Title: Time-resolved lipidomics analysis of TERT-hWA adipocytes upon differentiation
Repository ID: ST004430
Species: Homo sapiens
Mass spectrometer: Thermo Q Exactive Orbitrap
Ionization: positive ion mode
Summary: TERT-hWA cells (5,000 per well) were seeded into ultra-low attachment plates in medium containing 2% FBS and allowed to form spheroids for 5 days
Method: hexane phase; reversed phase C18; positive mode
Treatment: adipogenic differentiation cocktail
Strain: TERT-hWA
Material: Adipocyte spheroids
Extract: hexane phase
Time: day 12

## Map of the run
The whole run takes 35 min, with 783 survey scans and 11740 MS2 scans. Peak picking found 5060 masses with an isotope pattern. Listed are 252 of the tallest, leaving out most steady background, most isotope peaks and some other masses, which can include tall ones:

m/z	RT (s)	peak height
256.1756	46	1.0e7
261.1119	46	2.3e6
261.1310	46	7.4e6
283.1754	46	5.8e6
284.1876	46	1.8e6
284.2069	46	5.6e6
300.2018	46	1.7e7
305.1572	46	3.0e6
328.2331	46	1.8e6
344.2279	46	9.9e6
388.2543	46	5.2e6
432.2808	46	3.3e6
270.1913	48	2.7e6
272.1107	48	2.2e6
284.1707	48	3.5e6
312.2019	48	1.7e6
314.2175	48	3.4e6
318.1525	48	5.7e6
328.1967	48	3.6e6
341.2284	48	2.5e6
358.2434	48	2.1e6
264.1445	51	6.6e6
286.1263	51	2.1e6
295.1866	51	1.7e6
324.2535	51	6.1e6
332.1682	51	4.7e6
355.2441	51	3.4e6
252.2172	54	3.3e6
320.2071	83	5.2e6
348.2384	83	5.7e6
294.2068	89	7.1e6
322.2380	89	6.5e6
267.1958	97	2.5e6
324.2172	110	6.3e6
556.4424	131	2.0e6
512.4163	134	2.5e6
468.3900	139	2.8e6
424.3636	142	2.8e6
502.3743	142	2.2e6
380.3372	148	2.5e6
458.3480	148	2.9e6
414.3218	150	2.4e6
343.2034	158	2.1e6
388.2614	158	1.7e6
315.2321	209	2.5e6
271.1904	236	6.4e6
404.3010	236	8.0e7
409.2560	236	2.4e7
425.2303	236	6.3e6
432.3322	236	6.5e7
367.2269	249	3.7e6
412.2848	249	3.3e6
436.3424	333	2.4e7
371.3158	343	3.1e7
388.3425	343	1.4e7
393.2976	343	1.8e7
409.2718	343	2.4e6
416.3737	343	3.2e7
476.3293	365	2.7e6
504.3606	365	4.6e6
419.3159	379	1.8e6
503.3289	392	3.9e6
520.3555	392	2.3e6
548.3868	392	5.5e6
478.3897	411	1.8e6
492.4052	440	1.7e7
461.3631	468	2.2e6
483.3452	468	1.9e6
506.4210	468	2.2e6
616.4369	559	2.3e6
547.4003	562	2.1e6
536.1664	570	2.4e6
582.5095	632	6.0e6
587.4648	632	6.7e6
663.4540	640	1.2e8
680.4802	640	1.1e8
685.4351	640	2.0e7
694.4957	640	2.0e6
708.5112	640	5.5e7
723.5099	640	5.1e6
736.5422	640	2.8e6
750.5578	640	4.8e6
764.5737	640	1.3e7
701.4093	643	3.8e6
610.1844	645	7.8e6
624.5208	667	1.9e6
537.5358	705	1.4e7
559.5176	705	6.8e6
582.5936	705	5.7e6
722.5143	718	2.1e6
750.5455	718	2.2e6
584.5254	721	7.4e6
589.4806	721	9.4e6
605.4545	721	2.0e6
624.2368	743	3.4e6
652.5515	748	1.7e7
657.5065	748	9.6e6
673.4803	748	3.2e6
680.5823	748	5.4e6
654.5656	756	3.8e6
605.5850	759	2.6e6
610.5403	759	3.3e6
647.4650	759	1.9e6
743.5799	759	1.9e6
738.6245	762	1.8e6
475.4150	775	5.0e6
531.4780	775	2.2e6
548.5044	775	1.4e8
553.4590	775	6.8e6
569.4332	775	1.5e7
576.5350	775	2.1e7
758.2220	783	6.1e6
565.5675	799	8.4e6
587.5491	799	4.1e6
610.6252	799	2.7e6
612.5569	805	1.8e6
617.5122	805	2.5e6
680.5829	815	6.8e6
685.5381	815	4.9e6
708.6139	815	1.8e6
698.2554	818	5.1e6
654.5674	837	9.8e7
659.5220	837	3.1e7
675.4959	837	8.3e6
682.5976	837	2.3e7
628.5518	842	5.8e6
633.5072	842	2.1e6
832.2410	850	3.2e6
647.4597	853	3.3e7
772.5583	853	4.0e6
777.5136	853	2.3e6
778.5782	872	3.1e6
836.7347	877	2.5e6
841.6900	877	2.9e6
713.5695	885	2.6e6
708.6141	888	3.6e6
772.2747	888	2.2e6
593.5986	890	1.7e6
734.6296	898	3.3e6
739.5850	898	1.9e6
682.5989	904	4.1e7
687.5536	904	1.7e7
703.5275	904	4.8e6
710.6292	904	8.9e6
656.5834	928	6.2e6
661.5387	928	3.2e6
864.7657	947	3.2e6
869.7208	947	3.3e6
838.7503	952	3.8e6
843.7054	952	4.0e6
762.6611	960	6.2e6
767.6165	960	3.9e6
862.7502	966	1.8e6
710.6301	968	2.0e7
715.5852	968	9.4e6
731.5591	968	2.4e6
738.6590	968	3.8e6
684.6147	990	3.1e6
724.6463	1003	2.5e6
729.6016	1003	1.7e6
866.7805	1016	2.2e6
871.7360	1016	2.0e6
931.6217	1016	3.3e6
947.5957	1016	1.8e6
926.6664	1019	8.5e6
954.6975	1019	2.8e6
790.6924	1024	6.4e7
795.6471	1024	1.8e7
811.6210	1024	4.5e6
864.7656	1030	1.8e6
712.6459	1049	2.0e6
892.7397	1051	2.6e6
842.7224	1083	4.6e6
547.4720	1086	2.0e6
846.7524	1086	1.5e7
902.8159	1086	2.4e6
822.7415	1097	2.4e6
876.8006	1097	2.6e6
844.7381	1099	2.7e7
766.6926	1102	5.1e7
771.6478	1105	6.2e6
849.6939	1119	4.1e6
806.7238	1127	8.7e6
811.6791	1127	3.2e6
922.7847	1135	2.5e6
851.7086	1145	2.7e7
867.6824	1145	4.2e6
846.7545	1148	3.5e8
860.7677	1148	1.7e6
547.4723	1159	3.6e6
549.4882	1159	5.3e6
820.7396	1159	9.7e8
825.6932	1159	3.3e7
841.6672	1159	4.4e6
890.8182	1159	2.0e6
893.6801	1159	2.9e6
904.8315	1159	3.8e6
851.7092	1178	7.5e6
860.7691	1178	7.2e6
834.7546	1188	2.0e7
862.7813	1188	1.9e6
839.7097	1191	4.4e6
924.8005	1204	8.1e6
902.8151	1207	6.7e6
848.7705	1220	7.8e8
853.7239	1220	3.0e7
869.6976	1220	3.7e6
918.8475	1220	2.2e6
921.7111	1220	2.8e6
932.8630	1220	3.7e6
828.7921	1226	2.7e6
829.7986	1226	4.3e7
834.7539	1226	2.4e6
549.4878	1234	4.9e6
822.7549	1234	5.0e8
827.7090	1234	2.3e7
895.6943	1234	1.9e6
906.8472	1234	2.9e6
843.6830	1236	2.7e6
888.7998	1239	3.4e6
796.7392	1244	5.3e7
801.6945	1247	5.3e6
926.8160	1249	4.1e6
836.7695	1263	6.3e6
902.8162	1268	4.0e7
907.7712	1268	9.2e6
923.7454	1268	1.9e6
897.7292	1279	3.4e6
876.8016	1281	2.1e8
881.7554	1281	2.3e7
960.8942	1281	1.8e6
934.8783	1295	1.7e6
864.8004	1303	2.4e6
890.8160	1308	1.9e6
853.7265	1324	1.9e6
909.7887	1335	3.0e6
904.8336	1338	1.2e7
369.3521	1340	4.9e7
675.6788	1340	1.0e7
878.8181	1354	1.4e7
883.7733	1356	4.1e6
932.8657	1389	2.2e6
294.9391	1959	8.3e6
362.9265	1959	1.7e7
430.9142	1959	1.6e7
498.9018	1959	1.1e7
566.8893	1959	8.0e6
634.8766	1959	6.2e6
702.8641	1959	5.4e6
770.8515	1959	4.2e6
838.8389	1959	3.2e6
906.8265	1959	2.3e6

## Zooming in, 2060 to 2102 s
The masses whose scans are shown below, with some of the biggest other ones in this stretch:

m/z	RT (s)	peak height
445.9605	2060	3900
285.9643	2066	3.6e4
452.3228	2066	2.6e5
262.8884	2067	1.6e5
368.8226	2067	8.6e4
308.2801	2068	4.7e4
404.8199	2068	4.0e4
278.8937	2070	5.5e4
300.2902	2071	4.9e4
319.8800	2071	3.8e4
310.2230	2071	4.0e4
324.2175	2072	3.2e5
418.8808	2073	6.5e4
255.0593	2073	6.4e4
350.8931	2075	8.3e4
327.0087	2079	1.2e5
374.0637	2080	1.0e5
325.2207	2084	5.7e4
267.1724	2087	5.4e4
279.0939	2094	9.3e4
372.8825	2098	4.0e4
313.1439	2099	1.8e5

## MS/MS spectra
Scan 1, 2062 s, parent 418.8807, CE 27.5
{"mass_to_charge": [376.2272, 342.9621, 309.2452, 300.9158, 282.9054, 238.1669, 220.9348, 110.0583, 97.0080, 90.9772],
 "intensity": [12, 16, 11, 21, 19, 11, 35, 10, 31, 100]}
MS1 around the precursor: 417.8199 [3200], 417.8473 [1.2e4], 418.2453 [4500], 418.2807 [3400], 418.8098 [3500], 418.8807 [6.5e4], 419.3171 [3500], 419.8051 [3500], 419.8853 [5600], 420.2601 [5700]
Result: Reads as inorganic or metal-containing ion.

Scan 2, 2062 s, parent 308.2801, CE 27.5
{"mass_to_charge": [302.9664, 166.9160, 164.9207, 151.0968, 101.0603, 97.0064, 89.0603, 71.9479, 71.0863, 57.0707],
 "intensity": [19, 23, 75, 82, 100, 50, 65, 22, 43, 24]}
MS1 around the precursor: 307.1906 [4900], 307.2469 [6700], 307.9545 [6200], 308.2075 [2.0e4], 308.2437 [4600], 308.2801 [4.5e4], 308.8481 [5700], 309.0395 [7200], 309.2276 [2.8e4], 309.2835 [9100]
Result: C16H38NO4+; most likely C16H34O4 as [M+NH4]+. No structure assigned. Class: Organooxygen compounds. The spectrum may be mixed.
Chance of each structure for C16H34O4 [M+NH4]+:
  2-[2-(2-decoxyethoxy)ethoxy]ethanol, CCCCCCCCCCOCCOCCOCCO, p=0.21
  2-[2-(2-decan-2-yloxyethoxy)ethoxy]ethanol, CCCCCCCCC(C)OCCOCCOCCO, p=0.16
  2-[2-[2-(3-methylnonoxy)ethoxy]ethoxy]ethanol, CCCCCCC(C)CCOCCOCCOCCO, p=0.03
  2-[2-(2-decan-3-yloxyethoxy)ethoxy]ethanol, CCCCCCCC(CC)OCCOCCOCCO, p=0.03
  something else, p=0.57
Fragment ions:
  151.0968 C6H15O4+
  101.0603 C5H9O2+
  71.0863 C5H11+
  57.0707 C4H9+

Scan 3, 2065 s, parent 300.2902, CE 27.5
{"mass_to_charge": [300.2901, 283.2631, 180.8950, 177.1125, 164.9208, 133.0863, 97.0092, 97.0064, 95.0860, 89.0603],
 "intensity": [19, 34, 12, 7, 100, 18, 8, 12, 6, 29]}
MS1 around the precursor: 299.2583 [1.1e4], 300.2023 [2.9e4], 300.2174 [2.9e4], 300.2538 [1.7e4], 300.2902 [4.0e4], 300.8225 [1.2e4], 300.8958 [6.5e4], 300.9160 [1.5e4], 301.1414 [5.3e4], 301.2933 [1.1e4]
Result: Ion formula probably C18H38NO2+. Much of the strong signal is not assigned to this ion. The spectrum may be mixed.

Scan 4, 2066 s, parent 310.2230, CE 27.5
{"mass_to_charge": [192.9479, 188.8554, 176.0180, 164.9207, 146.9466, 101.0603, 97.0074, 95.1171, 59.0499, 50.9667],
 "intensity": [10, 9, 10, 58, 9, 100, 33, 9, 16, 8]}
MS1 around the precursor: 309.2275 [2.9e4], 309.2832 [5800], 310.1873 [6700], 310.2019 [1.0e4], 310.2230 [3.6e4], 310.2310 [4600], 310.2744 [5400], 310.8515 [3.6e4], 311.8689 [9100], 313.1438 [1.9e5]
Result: Low-mass fragments fit 101.0603 C5H9O2+, 59.0499 C3H7O+. No formula scored well. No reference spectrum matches.

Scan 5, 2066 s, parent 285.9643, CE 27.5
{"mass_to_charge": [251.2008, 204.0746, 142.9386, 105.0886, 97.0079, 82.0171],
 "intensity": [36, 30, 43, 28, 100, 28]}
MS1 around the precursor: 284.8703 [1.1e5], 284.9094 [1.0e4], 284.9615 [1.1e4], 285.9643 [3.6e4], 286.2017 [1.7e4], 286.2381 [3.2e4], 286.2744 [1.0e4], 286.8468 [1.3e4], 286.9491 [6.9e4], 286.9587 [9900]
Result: Reads as inorganic or metal-containing ion. This scan alone may not settle the call. The spectrum may be mixed.

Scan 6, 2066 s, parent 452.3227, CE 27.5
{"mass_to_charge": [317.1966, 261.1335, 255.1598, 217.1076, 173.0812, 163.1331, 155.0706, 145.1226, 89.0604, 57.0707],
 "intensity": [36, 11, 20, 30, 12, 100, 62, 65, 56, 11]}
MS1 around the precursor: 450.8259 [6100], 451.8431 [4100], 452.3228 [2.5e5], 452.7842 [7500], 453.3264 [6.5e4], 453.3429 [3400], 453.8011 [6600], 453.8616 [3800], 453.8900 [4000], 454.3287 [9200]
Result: Tentatively Bis[2-(2-butoxyethoxy)ethyl] hexandioate, CCCCOCCOCCOC(=O)CCCCC(=O)OCCOCCOCCCC (C22H42O8, [M+NH4]+).
Chance of each structure for C22H42O8 [M+NH4]+:
  Bis[2-(2-butoxyethoxy)ethyl] hexandioate, CCCCOCCOCCOC(=O)CCCCC(=O)OCCOCCOCCCC, p=0.69
  something else, p=0.31
Fragment ions:
  217.1076 C10H17O5+
  173.0812 C8H13O4+
  163.1331 C8H19O3+
  155.0706 C8H11O3+
  145.1226 C8H17O2+
  89.0604 C4H9O2+
  57.0707 C4H9+

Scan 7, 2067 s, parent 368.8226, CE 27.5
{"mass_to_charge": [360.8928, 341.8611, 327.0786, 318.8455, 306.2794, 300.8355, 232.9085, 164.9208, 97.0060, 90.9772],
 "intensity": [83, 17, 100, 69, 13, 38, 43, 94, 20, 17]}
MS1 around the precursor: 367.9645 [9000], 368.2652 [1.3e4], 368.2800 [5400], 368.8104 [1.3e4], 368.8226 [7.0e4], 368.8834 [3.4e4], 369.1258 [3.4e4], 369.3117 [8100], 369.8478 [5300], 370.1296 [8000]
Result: Reads as inorganic or metal-containing ion. The spectrum may be mixed.

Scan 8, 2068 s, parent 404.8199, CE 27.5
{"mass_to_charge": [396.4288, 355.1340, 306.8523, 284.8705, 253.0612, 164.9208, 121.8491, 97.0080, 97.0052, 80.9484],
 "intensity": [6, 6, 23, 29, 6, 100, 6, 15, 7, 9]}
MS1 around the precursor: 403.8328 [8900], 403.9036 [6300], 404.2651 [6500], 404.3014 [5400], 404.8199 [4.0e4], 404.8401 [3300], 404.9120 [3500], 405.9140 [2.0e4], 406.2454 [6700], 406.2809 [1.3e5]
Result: Reads as inorganic or metal-containing ion.

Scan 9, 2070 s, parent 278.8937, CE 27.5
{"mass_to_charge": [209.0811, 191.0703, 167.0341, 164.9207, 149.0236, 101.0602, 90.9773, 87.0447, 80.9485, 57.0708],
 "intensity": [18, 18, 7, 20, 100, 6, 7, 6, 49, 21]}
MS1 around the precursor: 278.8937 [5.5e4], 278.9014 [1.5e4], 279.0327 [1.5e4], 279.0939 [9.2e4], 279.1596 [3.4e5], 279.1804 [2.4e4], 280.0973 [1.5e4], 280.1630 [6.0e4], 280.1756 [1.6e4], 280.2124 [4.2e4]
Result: Low-mass fragments fit 57.0708 C4H9+. No formula scored well. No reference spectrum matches. The spectrum may be mixed.

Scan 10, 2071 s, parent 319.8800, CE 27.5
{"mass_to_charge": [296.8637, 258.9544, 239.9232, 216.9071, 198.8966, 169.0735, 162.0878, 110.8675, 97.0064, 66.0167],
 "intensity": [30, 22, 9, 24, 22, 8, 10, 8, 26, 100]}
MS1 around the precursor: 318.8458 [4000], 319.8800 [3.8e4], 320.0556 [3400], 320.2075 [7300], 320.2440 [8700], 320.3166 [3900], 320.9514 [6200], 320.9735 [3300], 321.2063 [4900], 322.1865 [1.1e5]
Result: Reads as inorganic or metal-containing ion. This scan alone may not settle the call. The spectrum may be mixed.

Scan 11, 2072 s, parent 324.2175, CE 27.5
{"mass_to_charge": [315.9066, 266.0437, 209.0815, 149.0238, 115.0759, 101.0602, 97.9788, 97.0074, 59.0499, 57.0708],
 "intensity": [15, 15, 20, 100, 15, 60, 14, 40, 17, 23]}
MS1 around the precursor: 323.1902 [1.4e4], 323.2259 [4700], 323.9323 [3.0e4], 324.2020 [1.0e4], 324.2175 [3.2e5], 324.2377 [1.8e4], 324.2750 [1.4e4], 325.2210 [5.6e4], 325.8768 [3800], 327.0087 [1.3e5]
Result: [M+NH4]+ of C18H26O4; probably Dipentyl phthalate, CCCCCOC(=O)c1ccccc1C(=O)OCCCCC or a near isomer. Class: Benzene and substituted derivatives.
Chance of each structure for C18H26O4 [M+NH4]+:
  Dipentyl phthalate, CCCCCOC(=O)c1ccccc1C(=O)OCCCCC, p=0.31
  Diisopentyl phthalate, CC(C)CCOC(=O)c1ccccc1C(=O)OCCC(C)C, p=0.04
  CC(C)CCCOC(=O)c1ccccc1C(=O)OCC(C)C, p=0.04
  something else, p=0.61
Fragment ions:
  209.0815 C11H13O4+
  149.0238 C8H5O3+
  115.0759 C6H11O2+
  101.0602 C5H9O2+
  59.0499 C3H7O+
  57.0708 C4H9+

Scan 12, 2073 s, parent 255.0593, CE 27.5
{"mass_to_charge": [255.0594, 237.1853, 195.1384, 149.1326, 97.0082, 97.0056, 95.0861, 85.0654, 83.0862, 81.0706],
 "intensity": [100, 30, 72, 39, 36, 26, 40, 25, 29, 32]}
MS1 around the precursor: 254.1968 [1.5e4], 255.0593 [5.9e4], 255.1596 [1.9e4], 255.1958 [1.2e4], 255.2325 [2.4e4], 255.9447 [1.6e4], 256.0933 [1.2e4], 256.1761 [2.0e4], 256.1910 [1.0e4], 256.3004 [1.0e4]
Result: No formula scored well. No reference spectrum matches. The spectrum may be mixed.

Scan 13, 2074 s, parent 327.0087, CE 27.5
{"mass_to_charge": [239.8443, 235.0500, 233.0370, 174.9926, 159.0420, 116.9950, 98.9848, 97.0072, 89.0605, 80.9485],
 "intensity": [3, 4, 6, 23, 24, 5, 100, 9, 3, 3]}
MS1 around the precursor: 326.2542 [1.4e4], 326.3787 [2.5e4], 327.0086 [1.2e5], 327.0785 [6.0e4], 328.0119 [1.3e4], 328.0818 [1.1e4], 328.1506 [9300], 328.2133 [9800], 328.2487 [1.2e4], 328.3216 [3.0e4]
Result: Ion formula probably C9H19Cl3O4P+.

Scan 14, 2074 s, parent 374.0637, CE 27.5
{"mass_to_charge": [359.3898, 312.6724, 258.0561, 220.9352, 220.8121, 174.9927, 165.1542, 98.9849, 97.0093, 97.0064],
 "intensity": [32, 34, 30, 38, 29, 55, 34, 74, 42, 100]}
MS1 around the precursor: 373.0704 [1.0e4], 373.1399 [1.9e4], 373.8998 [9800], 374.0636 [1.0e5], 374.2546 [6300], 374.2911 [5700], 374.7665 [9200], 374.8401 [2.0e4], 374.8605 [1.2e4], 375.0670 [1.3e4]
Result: Reads as inorganic or metal-containing ion. This scan alone may not settle the call.

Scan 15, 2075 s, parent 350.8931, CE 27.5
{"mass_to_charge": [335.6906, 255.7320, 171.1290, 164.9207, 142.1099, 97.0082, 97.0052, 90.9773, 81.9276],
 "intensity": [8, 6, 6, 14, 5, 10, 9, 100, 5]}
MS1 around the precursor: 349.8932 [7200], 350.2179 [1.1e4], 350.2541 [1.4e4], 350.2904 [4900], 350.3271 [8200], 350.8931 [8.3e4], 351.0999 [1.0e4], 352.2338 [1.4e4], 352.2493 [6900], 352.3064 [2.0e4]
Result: Reads as inorganic or metal-containing ion.

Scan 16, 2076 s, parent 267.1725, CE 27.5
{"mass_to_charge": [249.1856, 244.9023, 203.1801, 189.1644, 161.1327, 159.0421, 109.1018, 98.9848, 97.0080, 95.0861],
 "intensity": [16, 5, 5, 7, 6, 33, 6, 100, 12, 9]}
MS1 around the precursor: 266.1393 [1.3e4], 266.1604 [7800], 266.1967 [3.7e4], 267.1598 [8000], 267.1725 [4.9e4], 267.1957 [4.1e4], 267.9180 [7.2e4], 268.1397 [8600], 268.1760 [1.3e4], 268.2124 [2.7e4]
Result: Tentatively Tributyl phosphate, CCCCOP(=O)(OCCCC)OCCCC (C12H27O4P, [M+H]+). Class: Organic phosphoric acids and derivatives. The spectrum may be mixed.
Chance of each structure for C12H27O4P [M+H]+:
  Tributyl phosphate, CCCCOP(=O)(OCCCC)OCCCC, p=0.56
  Triisobutyl phosphate, CC(C)COP(=O)(OCC(C)C)OCC(C)C, p=0.05
  something else, p=0.39
Fragment ions:
  161.1327 C12H17+
  109.1018 C8H13+
  98.9848 H4O4P+
  95.0861 C7H11+

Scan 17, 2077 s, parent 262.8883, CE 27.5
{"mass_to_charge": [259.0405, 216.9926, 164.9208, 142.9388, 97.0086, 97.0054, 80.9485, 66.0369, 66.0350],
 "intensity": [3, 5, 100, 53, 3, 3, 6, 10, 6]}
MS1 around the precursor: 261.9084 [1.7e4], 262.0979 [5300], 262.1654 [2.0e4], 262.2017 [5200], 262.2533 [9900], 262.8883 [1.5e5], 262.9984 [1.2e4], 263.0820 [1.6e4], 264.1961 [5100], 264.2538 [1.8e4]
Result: Reads as inorganic or metal-containing ion.

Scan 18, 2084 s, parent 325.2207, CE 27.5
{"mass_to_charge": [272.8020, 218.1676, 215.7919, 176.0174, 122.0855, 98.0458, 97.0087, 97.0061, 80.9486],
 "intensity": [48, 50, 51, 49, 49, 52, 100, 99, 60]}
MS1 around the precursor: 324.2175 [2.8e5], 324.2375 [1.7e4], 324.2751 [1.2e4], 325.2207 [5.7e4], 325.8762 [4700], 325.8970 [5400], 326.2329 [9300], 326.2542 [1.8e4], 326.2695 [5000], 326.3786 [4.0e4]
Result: Ion formula C18H30NO4+; adduct and structure open. The selected precursor is its M+1 isotope peak.

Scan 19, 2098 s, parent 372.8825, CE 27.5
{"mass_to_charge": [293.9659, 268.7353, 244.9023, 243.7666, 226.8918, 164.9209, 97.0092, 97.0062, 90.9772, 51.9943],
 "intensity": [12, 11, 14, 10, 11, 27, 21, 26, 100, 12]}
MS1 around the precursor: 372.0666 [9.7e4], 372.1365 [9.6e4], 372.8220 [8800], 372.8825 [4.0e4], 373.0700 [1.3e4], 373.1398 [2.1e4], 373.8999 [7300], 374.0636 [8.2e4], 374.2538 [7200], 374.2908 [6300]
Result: Reads as inorganic or metal-containing ion. The spectrum may be mixed.

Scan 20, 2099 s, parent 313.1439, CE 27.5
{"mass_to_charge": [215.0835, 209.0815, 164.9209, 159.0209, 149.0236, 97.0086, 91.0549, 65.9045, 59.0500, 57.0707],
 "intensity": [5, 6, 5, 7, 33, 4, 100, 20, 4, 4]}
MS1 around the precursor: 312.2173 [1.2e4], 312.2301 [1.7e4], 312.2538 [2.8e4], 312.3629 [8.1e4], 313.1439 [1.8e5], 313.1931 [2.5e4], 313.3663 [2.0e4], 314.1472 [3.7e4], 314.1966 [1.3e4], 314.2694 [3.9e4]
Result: [M+H]+ of C19H20O4; probably Benzyl butyl phthalate, CCCCOC(=O)c1ccccc1C(=O)OCc1ccccc1 or a near isomer.
Fragment ions:
  209.0815 C11H13O4+
  149.0236 C8H5O3+
  91.0549 C7H7+
  59.0500 C3H7O+

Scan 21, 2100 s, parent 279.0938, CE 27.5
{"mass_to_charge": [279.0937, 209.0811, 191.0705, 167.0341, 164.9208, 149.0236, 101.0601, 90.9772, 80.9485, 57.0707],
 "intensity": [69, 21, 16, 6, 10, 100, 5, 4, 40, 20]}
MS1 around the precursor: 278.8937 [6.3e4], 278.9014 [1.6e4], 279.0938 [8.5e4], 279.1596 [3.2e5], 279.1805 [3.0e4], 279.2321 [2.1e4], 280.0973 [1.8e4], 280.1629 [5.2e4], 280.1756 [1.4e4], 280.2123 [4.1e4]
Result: Ion formula probably C18H16OP+. Much of the strong signal is not assigned to this ion. The spectrum may be mixed.

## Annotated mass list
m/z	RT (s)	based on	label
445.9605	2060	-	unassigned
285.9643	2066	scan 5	probably an inorganic or metal-containing ion
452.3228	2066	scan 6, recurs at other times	tentatively Bis[2-(2-butoxyethoxy)ethyl] hexandioate, C22H42O8 [M+NH4]+, usually a lab contaminant (perhaps background, or a peak's tail)
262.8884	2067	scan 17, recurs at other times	probably an inorganic or metal-containing ion (perhaps background, or a peak's tail)
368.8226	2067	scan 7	probably an inorganic or metal-containing ion
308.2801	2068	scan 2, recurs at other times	probably C16H34O4 [M+NH4]+ (the spectrum may be mixed) (perhaps background, or a peak's tail)
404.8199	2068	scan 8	probably an inorganic or metal-containing ion
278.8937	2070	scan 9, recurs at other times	unassigned (perhaps background, or a peak's tail)
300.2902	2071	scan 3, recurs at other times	tentatively C18H38NO2+ (the spectrum may be mixed) (perhaps background, or a peak's tail)
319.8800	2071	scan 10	probably an inorganic or metal-containing ion
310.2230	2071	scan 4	unassigned
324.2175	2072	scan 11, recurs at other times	likely Dipentyl phthalate or an isomer, C18H26O4 [M+NH4]+, usually a lab contaminant (perhaps background, or a peak's tail)
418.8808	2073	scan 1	probably an inorganic or metal-containing ion
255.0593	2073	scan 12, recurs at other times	unassigned (perhaps background, or a peak's tail)
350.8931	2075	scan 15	probably an inorganic or metal-containing ion
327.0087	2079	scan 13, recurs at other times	tentatively C9H19Cl3O4P+ (perhaps background, or a peak's tail)
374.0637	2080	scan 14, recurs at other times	probably an inorganic or metal-containing ion (perhaps background, or a peak's tail)
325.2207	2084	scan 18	perhaps an isotope peak of C18H30NO4+
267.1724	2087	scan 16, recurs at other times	tentatively Tributyl phosphate, C12H27O4P [M+H]+ (the spectrum may be mixed), usually a lab contaminant (perhaps background, or a peak's tail)
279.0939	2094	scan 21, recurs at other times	tentatively C18H16OP+ (the spectrum may be mixed) (perhaps background, or a peak's tail)
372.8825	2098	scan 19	probably an inorganic or metal-containing ion
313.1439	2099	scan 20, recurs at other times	likely Benzyl butyl phthalate or an isomer, C19H20O4 [M+H]+, usually a lab contaminant (perhaps background, or a peak's tail)